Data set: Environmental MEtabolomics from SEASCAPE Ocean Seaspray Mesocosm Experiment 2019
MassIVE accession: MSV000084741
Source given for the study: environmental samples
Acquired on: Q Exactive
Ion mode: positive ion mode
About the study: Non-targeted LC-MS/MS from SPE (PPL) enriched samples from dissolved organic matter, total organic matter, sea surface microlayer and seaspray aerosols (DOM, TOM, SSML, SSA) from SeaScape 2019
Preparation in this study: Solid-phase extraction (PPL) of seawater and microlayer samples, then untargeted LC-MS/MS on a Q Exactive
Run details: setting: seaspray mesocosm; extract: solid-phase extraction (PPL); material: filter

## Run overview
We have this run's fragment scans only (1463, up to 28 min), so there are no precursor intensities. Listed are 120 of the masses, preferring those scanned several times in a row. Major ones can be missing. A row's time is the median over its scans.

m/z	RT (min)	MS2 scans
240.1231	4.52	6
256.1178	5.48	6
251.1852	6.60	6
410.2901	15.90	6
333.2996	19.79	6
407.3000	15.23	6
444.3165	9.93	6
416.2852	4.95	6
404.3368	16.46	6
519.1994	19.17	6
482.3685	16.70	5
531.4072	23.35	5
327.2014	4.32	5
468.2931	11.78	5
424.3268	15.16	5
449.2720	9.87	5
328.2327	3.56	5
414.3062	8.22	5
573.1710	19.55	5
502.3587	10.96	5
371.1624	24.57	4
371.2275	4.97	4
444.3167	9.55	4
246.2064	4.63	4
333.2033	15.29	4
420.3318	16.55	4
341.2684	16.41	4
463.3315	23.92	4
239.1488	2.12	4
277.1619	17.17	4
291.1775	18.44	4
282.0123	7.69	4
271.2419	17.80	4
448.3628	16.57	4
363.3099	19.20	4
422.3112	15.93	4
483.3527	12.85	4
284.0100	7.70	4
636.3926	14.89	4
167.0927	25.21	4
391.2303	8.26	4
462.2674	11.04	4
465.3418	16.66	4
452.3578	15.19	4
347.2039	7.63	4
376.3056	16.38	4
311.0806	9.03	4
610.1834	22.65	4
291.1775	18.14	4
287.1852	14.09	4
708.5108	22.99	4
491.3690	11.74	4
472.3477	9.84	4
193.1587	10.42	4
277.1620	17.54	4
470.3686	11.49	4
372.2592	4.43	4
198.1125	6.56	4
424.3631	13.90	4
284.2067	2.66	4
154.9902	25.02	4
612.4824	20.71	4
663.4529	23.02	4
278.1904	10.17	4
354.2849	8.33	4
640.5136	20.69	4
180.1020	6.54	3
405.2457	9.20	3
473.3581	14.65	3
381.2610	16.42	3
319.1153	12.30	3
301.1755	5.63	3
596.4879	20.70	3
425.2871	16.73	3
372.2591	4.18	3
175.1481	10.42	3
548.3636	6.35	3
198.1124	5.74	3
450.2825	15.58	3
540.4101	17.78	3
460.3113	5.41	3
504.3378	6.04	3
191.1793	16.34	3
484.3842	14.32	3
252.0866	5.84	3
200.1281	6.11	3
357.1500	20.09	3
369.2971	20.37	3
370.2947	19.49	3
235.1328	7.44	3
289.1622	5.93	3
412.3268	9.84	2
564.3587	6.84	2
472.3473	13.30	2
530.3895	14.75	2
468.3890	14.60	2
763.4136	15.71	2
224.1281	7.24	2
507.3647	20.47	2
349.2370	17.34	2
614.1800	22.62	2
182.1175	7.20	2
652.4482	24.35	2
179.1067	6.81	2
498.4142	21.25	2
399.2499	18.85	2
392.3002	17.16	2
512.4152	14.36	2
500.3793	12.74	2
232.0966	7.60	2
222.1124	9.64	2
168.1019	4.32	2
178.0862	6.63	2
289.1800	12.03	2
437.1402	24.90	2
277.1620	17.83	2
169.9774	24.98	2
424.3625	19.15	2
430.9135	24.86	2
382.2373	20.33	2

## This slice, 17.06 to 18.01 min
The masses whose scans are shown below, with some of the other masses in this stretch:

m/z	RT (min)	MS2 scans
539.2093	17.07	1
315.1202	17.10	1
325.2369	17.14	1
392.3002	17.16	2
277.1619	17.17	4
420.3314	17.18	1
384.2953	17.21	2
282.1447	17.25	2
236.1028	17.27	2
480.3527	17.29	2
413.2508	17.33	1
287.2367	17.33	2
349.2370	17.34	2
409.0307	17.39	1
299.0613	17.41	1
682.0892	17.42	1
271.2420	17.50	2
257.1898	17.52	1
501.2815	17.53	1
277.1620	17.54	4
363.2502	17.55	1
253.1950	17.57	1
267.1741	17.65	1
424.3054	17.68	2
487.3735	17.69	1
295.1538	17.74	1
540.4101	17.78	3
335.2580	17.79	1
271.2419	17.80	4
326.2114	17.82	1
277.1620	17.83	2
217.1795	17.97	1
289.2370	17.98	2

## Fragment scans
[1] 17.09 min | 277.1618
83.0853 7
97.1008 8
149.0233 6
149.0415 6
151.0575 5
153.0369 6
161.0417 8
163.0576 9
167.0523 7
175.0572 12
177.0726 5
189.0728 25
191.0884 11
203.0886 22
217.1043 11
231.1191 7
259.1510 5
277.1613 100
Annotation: The ion is C17H25OS+. (p = 0.91).
Fragment ions: 277.1613 precursor | 259.1510 C17H23S+ loss of H2O | 231.1191 C15H19S+ loss of C2H6O | 217.1043 C14H17S+ loss of C3H8O | 203.0886 C13H15S+ loss of C4H10O | 191.0884 C12H15S+ loss of C5H10O | 189.0728 C12H13S+ loss of C5H12O | 177.0726 C11H13S+ loss of C6H12O | 175.0572 C11H11S+ loss of C6H14O | 167.0523 C9H11OS+ loss of C8H14 | 163.0576 C10H11S+ loss of C7H14O | 161.0417 C10H9S+ loss of C7H16O | 153.0369 C8H9OS+ loss of C9H16 | 151.0575 C9H11S+ loss of C8H14O | 149.0415 C9H9S+ loss of C8H16O | 97.1008 C7H13+ loss of C10H12OS | 83.0853 C6H11+ loss of C11H14OS

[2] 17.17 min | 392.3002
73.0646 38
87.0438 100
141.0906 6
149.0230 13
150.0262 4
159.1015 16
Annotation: Formula candidates: C20H42NO6+, score 0.84. Top candidate: [M+NH4]+ of C20H38O6. If C20H42NO6+: assigned product ions: 159.1015 C8H15O3+, 141.0906 C8H13O2+, 87.0438 C4H7O2+, 73.0646 C4H9O+. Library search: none.

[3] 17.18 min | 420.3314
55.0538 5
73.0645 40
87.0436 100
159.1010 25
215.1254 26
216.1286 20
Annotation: The ion is C22H46NO6+. (p = 0.92).
Fragment ions: 159.1010 C8H15O3+ | 87.0436 C4H7O2+ | 73.0645 C4H9O+ | 55.0538 C4H7+

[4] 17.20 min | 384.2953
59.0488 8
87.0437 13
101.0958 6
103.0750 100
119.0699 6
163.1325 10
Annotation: Ion C18H42NO7+, likely [M+NH4]+ of C18H38O7; structure open. (p = 0.94).
Structure candidates for C18H38O7 [M+NH4]+, most likely first: CCCCOCCOCCOCOCOCCOCCOCCCC (in silico): 21% | something else: 79%
Fragment ions: 163.1325 C8H19O3+ | 119.0699 C5H11O3+ | 103.0750 C5H11O2+ | 101.0958 C6H13O+ | 87.0437 C4H7O2+ | 59.0488 C3H7O+

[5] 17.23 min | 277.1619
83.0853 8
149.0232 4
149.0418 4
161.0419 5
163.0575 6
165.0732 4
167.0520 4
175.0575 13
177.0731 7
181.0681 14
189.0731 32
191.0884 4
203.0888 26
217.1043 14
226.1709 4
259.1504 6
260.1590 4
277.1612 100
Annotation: The ion is C17H25OS+. (p = 0.91).
Fragment ions: 277.1612 precursor | 260.1590 C17H24S+• | 259.1504 C17H23S+ loss of H2O | 226.1709 C17H22+• | 217.1043 C14H17S+ loss of C3H8O | 203.0888 C13H15S+ loss of C4H10O | 191.0884 C12H15S+ loss of C5H10O | 189.0731 C12H13S+ loss of C5H12O | 181.0681 C10H13OS+ loss of C7H12 | 177.0731 C11H13S+ loss of C6H12O | 175.0575 C11H11S+ loss of C6H14O | 167.0520 C9H11OS+ loss of C8H14 | 165.0732 C10H13S+ loss of C7H12O | 163.0575 C10H11S+ loss of C7H14O | 161.0419 C10H9S+ loss of C7H16O | 149.0418 C9H9S+ loss of C8H16O | 83.0853 C6H11+ loss of C11H14OS

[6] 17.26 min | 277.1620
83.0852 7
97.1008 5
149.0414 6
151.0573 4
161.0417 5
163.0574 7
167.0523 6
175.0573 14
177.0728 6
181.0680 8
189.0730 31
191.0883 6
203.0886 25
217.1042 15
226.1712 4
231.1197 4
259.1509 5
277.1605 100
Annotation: The ion is C17H25OS+. (p = 0.91).
Fragment ions: 277.1605 precursor | 259.1509 C17H23S+ loss of H2O | 231.1197 C15H19S+ loss of C2H6O | 226.1712 C17H22+• | 217.1042 C14H17S+ loss of C3H8O | 203.0886 C13H15S+ loss of C4H10O | 191.0883 C12H15S+ loss of C5H10O | 189.0730 C12H13S+ loss of C5H12O | 181.0680 C10H13OS+ loss of C7H12 | 177.0728 C11H13S+ loss of C6H12O | 175.0573 C11H11S+ loss of C6H14O | 167.0523 C9H11OS+ loss of C8H14 | 163.0574 C10H11S+ loss of C7H14O | 161.0417 C10H9S+ loss of C7H16O | 151.0573 C9H11S+ loss of C8H14O | 149.0414 C9H9S+ loss of C8H16O | 97.1008 C7H13+ loss of C10H12OS | 83.0852 C6H11+ loss of C11H14OS

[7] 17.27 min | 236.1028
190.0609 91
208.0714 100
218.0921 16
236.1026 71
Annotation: The ion is C11H14N3O3+. (p = 1.00).
Fragment ions: 236.1026 precursor | 218.0921 C11H12N3O2+ loss of H2O | 208.0714 C9H10N3O3+ loss of C2H4 | 190.0609 C9H8N3O2+ loss of C2H6O

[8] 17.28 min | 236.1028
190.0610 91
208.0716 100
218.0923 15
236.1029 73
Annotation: The ion is C11H14N3O3+. (p = 1.00).
Fragment ions: 236.1029 precursor | 218.0923 C11H12N3O2+ loss of H2O | 208.0716 C9H10N3O3+ loss of C2H4 | 190.0610 C9H8N3O2+ loss of C2H6O

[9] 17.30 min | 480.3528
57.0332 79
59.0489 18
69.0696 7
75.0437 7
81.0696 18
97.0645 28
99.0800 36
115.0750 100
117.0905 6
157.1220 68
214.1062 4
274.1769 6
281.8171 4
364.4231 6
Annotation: Ion C24H50NO8+, likely [M+NH4]+ of C24H46O8; structure open. (p = 0.97).
Fragment ions: 214.1062 C10H16NO4+ | 157.1220 C9H17O2+ | 117.0905 C6H13O2+ | 115.0750 C6H11O2+ | 99.0800 C6H11O+ | 97.0645 C6H9O+ | 81.0696 C6H9+ | 75.0437 C3H7O2+ | 69.0696 C5H9+ | 59.0489 C3H7O+ | 57.0332 C3H5O+

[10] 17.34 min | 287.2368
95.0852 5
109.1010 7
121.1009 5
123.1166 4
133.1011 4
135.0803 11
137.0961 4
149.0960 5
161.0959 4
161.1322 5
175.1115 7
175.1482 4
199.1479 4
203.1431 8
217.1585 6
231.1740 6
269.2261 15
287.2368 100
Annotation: The ion is C20H31O+. (p = 1.00).
Fragment ions: 287.2368 precursor | 269.2261 C20H29+ loss of H2O | 231.1740 C16H23O+ loss of C4H8 | 217.1585 C15H21O+ loss of C5H10 | 203.1431 C14H19O+ loss of C6H12 | 199.1479 C15H19+ loss of C5H12O | 175.1482 C13H19+ loss of C7H12O | 175.1115 C12H15O+ loss of C8H16 | 161.1322 C12H17+ loss of C8H14O | 161.0959 C11H13O+ loss of C9H18 | 149.0960 C10H13O+ loss of C10H18 | 137.0961 C9H13O+ loss of C11H18 | 135.0803 C9H11O+ loss of C11H20 | 133.1011 C10H13+ loss of C10H18O | 123.1166 C9H15+ loss of C11H16O | 121.1009 C9H13+ loss of C11H18O | 109.1010 C8H13+ loss of C12H18O | 95.0852 C7H11+ loss of C13H20O

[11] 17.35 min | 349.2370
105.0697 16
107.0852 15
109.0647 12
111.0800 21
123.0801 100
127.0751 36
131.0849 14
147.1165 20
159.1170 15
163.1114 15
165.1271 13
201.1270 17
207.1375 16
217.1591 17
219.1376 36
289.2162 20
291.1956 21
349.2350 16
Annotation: The ion is C21H33O4+. (p = 1.00).
Fragment ions: 349.2350 precursor | 291.1956 C18H27O3+ loss of C3H6O | 289.2162 C19H29O2+ loss of C2H4O2 | 219.1376 C14H19O2+ loss of C7H14O2 | 217.1591 C15H21O+ loss of C6H12O3 | 207.1375 C13H19O2+ loss of C8H14O2 | 201.1270 C14H17O+ loss of C7H16O3 | 165.1271 C11H17O+ loss of C10H16O3 | 163.1114 C11H15O+ loss of C10H18O3 | 159.1170 C12H15+ loss of C9H18O4 | 147.1165 C11H15+ | 131.0849 C10H11+ | 127.0751 C7H11O2+ | 123.0801 C8H11O+ | 111.0800 C7H11O+ | 109.0647 C7H9O+ | 107.0852 C8H11+ | 105.0697 C8H9+

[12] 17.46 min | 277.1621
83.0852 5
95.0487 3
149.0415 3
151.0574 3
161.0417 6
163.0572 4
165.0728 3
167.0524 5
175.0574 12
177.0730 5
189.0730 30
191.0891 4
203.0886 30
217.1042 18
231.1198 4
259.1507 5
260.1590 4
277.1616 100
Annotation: The ion is C17H25OS+. (p = 0.91).
Fragment ions: 277.1616 precursor | 260.1590 C17H24S+• | 259.1507 C17H23S+ loss of H2O | 231.1198 C15H19S+ loss of C2H6O | 217.1042 C14H17S+ loss of C3H8O | 203.0886 C13H15S+ loss of C4H10O | 191.0891 C12H15S+ loss of C5H10O | 189.0730 C12H13S+ loss of C5H12O | 177.0730 C11H13S+ loss of C6H12O | 175.0574 C11H11S+ loss of C6H14O | 167.0524 C9H11OS+ loss of C8H14 | 165.0728 C10H13S+ loss of C7H12O | 163.0572 C10H11S+ loss of C7H14O | 161.0417 C10H9S+ loss of C7H16O | 151.0574 C9H11S+ loss of C8H14O | 149.0415 C9H9S+ loss of C8H16O | 95.0487 C6H7O+ loss of C11H18S | 83.0852 C6H11+ loss of C11H14OS

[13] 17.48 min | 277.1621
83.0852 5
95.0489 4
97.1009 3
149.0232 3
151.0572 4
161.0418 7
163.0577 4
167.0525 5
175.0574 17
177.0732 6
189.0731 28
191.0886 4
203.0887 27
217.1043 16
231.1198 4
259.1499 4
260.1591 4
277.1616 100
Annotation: The ion is C17H25OS+. (p = 0.91).
Fragment ions: 277.1616 precursor | 260.1591 C17H24S+• | 231.1198 C15H19S+ loss of C2H6O | 217.1043 C14H17S+ loss of C3H8O | 203.0887 C13H15S+ loss of C4H10O | 191.0886 C12H15S+ loss of C5H10O | 189.0731 C12H13S+ loss of C5H12O | 177.0732 C11H13S+ loss of C6H12O | 175.0574 C11H11S+ loss of C6H14O | 167.0525 C9H11OS+ loss of C8H14 | 163.0577 C10H11S+ loss of C7H14O | 161.0418 C10H9S+ loss of C7H16O | 151.0572 C9H11S+ loss of C8H14O | 97.1009 C7H13+ loss of C10H12OS | 95.0489 C6H7O+ loss of C11H18S | 83.0852 C6H11+ loss of C11H14OS

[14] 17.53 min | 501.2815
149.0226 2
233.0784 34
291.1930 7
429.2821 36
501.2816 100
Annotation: Best ion formula, uncertain: C27H42NaO7+. (p = 0.74).
Fragment ions: 501.2816 precursor | 291.1930 C16H28NaO3+ | 233.0784 C11H14NaO4+ | 149.0226 C8H5O3+

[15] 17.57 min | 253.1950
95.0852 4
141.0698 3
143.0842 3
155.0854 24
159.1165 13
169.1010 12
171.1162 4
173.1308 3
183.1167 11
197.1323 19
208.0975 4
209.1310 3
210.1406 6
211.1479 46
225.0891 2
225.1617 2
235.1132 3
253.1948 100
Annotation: The ion is C19H25+. (p = 1.00).
Fragment ions: 253.1948 precursor | 211.1479 C16H19+ loss of C3H6 | 210.1406 C16H18+• | 197.1323 C15H17+ loss of C4H8 | 183.1167 C14H15+ loss of C5H10 | 171.1162 C13H15+ loss of C6H10 | 169.1010 C13H13+ loss of C6H12 | 159.1165 C12H15+ loss of C7H10 | 155.0854 C12H11+ loss of C7H14 | 141.0698 C11H9+ loss of C8H16 | 95.0852 C7H11+ loss of C12H14

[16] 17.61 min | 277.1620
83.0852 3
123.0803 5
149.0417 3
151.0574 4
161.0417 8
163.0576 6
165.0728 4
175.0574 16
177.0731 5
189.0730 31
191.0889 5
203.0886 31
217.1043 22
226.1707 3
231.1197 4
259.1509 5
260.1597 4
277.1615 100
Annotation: The ion is C17H25OS+. (p = 0.91).
Fragment ions: 277.1615 precursor | 260.1597 C17H24S+• | 259.1509 C17H23S+ loss of H2O | 231.1197 C15H19S+ loss of C2H6O | 226.1707 C17H22+• | 217.1043 C14H17S+ loss of C3H8O | 203.0886 C13H15S+ loss of C4H10O | 191.0889 C12H15S+ loss of C5H10O | 189.0730 C12H13S+ loss of C5H12O | 177.0731 C11H13S+ loss of C6H12O | 175.0574 C11H11S+ loss of C6H14O | 165.0728 C10H13S+ loss of C7H12O | 163.0576 C10H11S+ loss of C7H14O | 161.0417 C10H9S+ loss of C7H16O | 151.0574 C9H11S+ loss of C8H14O | 149.0417 C9H9S+ loss of C8H16O | 123.0803 C8H11O+ loss of C9H14S | 83.0852 C6H11+ loss of C11H14OS

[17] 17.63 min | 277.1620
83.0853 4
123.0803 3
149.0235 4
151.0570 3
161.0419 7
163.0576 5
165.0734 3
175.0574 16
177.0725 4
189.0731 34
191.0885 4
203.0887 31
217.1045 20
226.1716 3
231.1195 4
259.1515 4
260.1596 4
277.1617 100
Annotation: The ion is C17H25OS+. (p = 0.91).
Fragment ions: 277.1617 precursor | 260.1596 C17H24S+• | 259.1515 C17H23S+ loss of H2O | 231.1195 C15H19S+ loss of C2H6O | 217.1045 C14H17S+ loss of C3H8O | 203.0887 C13H15S+ loss of C4H10O | 191.0885 C12H15S+ loss of C5H10O | 189.0731 C12H13S+ loss of C5H12O | 177.0725 C11H13S+ loss of C6H12O | 175.0574 C11H11S+ loss of C6H14O | 165.0734 C10H13S+ loss of C7H12O | 163.0576 C10H11S+ loss of C7H14O | 161.0419 C10H9S+ loss of C7H16O | 151.0570 C9H11S+ loss of C8H14O | 123.0803 C8H11O+ loss of C9H14S | 83.0853 C6H11+ loss of C11H14OS

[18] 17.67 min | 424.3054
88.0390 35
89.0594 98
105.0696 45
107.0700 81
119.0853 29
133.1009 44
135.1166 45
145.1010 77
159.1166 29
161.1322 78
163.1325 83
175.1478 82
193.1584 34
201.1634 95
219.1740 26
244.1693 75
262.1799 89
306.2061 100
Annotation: The ion is C24H42NO5+. (p = 0.98).
Fragment ions: 306.2061 C18H28NO3+ loss of C6H14O2 | 262.1799 C16H24NO2+ loss of C8H18O3 | 219.1740 C15H23O+ | 201.1634 C15H21+ | 193.1584 C13H21O+ | 175.1478 C13H19+ | 163.1325 C8H19O3+ | 161.1322 C12H17+ | 159.1166 C12H15+ | 145.1010 C11H13+ | 135.1166 C10H15+ | 133.1009 C10H13+ | 119.0853 C9H11+ | 107.0700 C4H11O3+ | 105.0696 C8H9+ | 88.0390 C3H6NO2+

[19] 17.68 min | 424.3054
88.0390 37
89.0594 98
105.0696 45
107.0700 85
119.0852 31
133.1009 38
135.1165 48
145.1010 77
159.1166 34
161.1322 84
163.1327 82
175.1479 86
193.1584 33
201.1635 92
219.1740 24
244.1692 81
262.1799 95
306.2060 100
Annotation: The ion is C24H42NO5+. (p = 0.98).
Fragment ions: 306.2060 C18H28NO3+ loss of C6H14O2 | 262.1799 C16H24NO2+ loss of C8H18O3 | 219.1740 C15H23O+ | 201.1635 C15H21+ | 193.1584 C13H21O+ | 175.1479 C13H19+ | 163.1327 C8H19O3+ | 161.1322 C12H17+ | 159.1166 C12H15+ | 145.1010 C11H13+ | 135.1165 C10H15+ | 133.1009 C10H13+ | 119.0852 C9H11+ | 107.0700 C4H11O3+ | 105.0696 C8H9+ | 88.0390 C3H6NO2+

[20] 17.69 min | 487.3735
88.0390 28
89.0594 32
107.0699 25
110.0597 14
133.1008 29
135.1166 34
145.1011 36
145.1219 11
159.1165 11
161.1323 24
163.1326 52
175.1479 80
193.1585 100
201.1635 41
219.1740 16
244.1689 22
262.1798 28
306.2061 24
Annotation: Formula candidates: C26H51N2O6+, score 0.78. If C26H51N2O6+: fragment formulas: 262.1798 C16H24NO2+, 244.1689 C16H22NO+, 219.1740 C15H23O+, 201.1635 C15H21+, 193.1585 C13H21O+, 175.1479 C13H19+, 163.1326 C8H19O3+, 161.1323 C12H17+, 159.1165 C12H15+, 145.1219 C8H17O2+, 145.1011 C11H13+, 135.1166 C10H15+, 133.1008 C10H13+, 110.0597 C6H8NO+, 107.0699 C4H11O3+, 88.0390 C3H6NO2+. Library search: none.

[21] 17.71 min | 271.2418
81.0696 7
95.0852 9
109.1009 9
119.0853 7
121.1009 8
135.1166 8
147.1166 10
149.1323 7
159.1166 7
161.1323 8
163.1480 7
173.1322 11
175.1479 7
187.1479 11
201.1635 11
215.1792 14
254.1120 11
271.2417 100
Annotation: The ion is C20H31+. (p = 1.00).
Fragment ions: 271.2417 precursor | 215.1792 C16H23+ loss of C4H8 | 201.1635 C15H21+ loss of C5H10 | 187.1479 C14H19+ loss of C6H12 | 175.1479 C13H19+ loss of C7H12 | 173.1322 C13H17+ loss of C7H14 | 163.1480 C12H19+ loss of C8H12 | 161.1323 C12H17+ loss of C8H14 | 159.1166 C12H15+ loss of C8H16 | 149.1323 C11H17+ loss of C9H14 | 147.1166 C11H15+ loss of C9H16 | 135.1166 C10H15+ loss of C10H16 | 121.1009 C9H13+ loss of C11H18 | 119.0853 C9H11+ loss of C11H20 | 109.1009 C8H13+ loss of C12H18 | 95.0852 C7H11+ loss of C13H20 | 81.0696 C6H9+ loss of C14H22

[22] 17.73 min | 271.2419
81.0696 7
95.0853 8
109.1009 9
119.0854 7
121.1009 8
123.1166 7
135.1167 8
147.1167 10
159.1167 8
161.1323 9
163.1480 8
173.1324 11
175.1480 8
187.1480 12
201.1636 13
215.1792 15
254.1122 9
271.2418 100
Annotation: The ion is C20H31+. (p = 1.00).
Fragment ions: 271.2418 precursor | 215.1792 C16H23+ loss of C4H8 | 201.1636 C15H21+ loss of C5H10 | 187.1480 C14H19+ loss of C6H12 | 175.1480 C13H19+ loss of C7H12 | 173.1324 C13H17+ loss of C7H14 | 163.1480 C12H19+ loss of C8H12 | 161.1323 C12H17+ loss of C8H14 | 159.1167 C12H15+ loss of C8H16 | 147.1167 C11H15+ loss of C9H16 | 135.1167 C10H15+ loss of C10H16 | 123.1166 C9H15+ loss of C11H16 | 121.1009 C9H13+ loss of C11H18 | 119.0854 C9H11+ loss of C11H20 | 109.1009 C8H13+ loss of C12H18 | 95.0853 C7H11+ loss of C13H20 | 81.0696 C6H9+ loss of C14H22

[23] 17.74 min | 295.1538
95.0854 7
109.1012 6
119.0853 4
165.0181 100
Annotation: Ion C16H23O5+, likely [M+H]+ of C16H22O5; structure open. (p = 0.96).
Fragment ions: 165.0181 C8H5O4+ loss of C8H18O | 119.0853 C9H11+ loss of C7H12O5 | 109.1012 C8H13+ loss of C8H10O5 | 95.0854 C7H11+

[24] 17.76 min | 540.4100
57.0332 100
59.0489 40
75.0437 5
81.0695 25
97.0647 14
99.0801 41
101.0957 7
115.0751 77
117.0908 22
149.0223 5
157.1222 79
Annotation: Ion C27H58NO9+, likely [M+NH4]+ of C27H54O9; structure open. (p = 0.90).
Structure candidates for C27H54O9 [M+NH4]+, most likely first: C=CCOCC(C)OCC(C)OCC(C)OCC(C)OCC(C)OCC(C)OCC(C)OCC(C)O (in silico): 19% | C=CCOC(C)COC(C)COC(C)COC(C)COC(C)COC(C)COC(C)COC(C)CO (in silico): 3% | something else: 78%
Fragment ions: 157.1222 C9H17O2+ | 149.0223 C8H5O3+ | 117.0908 C6H13O2+ | 115.0751 C6H11O2+ | 101.0957 C6H13O+ | 99.0801 C6H11O+ | 97.0647 C6H9O+ | 81.0695 C6H9+ | 75.0437 C3H7O2+ | 59.0489 C3H7O+ | 57.0332 C3H5O+

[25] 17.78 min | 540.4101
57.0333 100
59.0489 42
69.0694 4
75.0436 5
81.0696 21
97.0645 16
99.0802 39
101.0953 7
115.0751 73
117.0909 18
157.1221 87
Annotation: Ion C27H58NO9+, likely [M+NH4]+ of C27H54O9; structure open. (p = 0.90).
Structure candidates for C27H54O9 [M+NH4]+, most likely first: C=CCOCC(C)OCC(C)OCC(C)OCC(C)OCC(C)OCC(C)OCC(C)OCC(C)O (in silico): 19% | C=CCOC(C)COC(C)COC(C)COC(C)COC(C)COC(C)COC(C)COC(C)CO (in silico): 3% | something else: 78%
Fragment ions: 157.1221 C9H17O2+ | 117.0909 C6H13O2+ | 115.0751 C6H11O2+ | 101.0953 C6H13O+ | 99.0802 C6H11O+ | 97.0645 C6H9O+ | 81.0696 C6H9+ | 75.0436 C3H7O2+ | 69.0694 C5H9+ | 59.0489 C3H7O+ | 57.0333 C3H5O+

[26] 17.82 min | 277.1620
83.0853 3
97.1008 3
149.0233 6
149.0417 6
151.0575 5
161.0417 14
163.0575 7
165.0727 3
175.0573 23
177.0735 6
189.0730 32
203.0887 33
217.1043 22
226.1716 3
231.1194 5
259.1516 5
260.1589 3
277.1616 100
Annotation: The ion is C17H25OS+. (p = 0.91).
Fragment ions: 277.1616 precursor | 259.1516 C17H23S+ loss of H2O | 231.1194 C15H19S+ loss of C2H6O | 217.1043 C14H17S+ loss of C3H8O | 203.0887 C13H15S+ loss of C4H10O | 189.0730 C12H13S+ loss of C5H12O | 177.0735 C11H13S+ loss of C6H12O | 175.0573 C11H11S+ loss of C6H14O | 165.0727 C10H13S+ loss of C7H12O | 163.0575 C10H11S+ loss of C7H14O | 161.0417 C10H9S+ loss of C7H16O | 151.0575 C9H11S+ loss of C8H14O | 149.0417 C9H9S+ loss of C8H16O | 97.1008 C7H13+ loss of C10H12OS | 83.0853 C6H11+ loss of C11H14OS

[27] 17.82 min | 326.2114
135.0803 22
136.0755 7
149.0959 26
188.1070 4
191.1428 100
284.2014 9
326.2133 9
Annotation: The ion is C21H28NO2+. (p = 1.00).
Fragment ions: 326.2133 precursor | 284.2014 C19H26NO+ loss of C2H2O | 191.1428 C13H19O+ loss of C8H9NO | 188.1070 C12H14NO+ loss of C9H14O | 149.0959 C10H13O+ loss of C11H15NO | 136.0755 C8H10NO+ loss of C13H18O | 135.0803 C9H11O+ loss of C12H17NO

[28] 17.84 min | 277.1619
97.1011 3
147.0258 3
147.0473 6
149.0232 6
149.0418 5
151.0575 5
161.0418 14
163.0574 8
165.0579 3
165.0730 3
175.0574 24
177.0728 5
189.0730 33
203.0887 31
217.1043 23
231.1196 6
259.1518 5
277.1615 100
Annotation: The ion is C17H25OS+. (p = 0.91).
Fragment ions: 277.1615 precursor | 259.1518 C17H23S+ loss of H2O | 231.1196 C15H19S+ loss of C2H6O | 217.1043 C14H17S+ loss of C3H8O | 203.0887 C13H15S+ loss of C4H10O | 189.0730 C12H13S+ loss of C5H12O | 177.0728 C11H13S+ loss of C6H12O | 175.0574 C11H11S+ loss of C6H14O | 165.0730 C10H13S+ loss of C7H12O | 163.0574 C10H11S+ loss of C7H14O | 161.0418 C10H9S+ loss of C7H16O | 151.0575 C9H11S+ loss of C8H14O | 149.0418 C9H9S+ loss of C8H16O | 147.0258 C9H7S+ loss of C8H18O | 97.1011 C7H13+ loss of C10H12OS

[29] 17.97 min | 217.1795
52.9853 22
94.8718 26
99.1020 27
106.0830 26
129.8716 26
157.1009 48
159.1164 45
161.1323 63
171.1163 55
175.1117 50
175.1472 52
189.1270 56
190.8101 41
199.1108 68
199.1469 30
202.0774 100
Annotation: No confident formula. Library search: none.

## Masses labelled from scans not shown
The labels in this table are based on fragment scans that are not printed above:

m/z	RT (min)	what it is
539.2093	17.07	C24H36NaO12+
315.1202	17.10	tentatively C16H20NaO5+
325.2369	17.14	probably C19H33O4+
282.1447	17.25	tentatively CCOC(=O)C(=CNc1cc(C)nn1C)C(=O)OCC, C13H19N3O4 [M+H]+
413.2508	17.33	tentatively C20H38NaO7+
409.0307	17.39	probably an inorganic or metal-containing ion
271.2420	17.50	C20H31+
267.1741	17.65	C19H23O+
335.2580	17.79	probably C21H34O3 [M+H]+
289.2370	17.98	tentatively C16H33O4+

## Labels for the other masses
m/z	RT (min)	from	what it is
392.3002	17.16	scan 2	not assigned
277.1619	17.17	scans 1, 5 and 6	C17H25OS+
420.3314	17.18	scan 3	C22H46NO6+
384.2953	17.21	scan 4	probably C18H38O7 [M+NH4]+
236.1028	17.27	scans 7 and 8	C11H14N3O3+
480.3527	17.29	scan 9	probably C24H46O8 [M+NH4]+
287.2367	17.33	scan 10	C20H31O+
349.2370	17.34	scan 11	C21H33O4+
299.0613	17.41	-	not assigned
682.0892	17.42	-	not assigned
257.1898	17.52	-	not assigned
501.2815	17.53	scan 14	tentatively C27H42NaO7+
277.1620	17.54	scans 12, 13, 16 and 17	C17H25OS+
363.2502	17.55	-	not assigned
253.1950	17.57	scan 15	C19H25+
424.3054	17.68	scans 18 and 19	C24H42NO5+
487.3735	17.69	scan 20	not assigned
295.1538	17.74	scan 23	probably C16H22O5 [M+H]+
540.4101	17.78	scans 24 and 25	probably C27H54O9 [M+NH4]+
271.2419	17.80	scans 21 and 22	C20H31+
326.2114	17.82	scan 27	C21H28NO2+
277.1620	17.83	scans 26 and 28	C17H25OS+
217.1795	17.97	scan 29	not assigned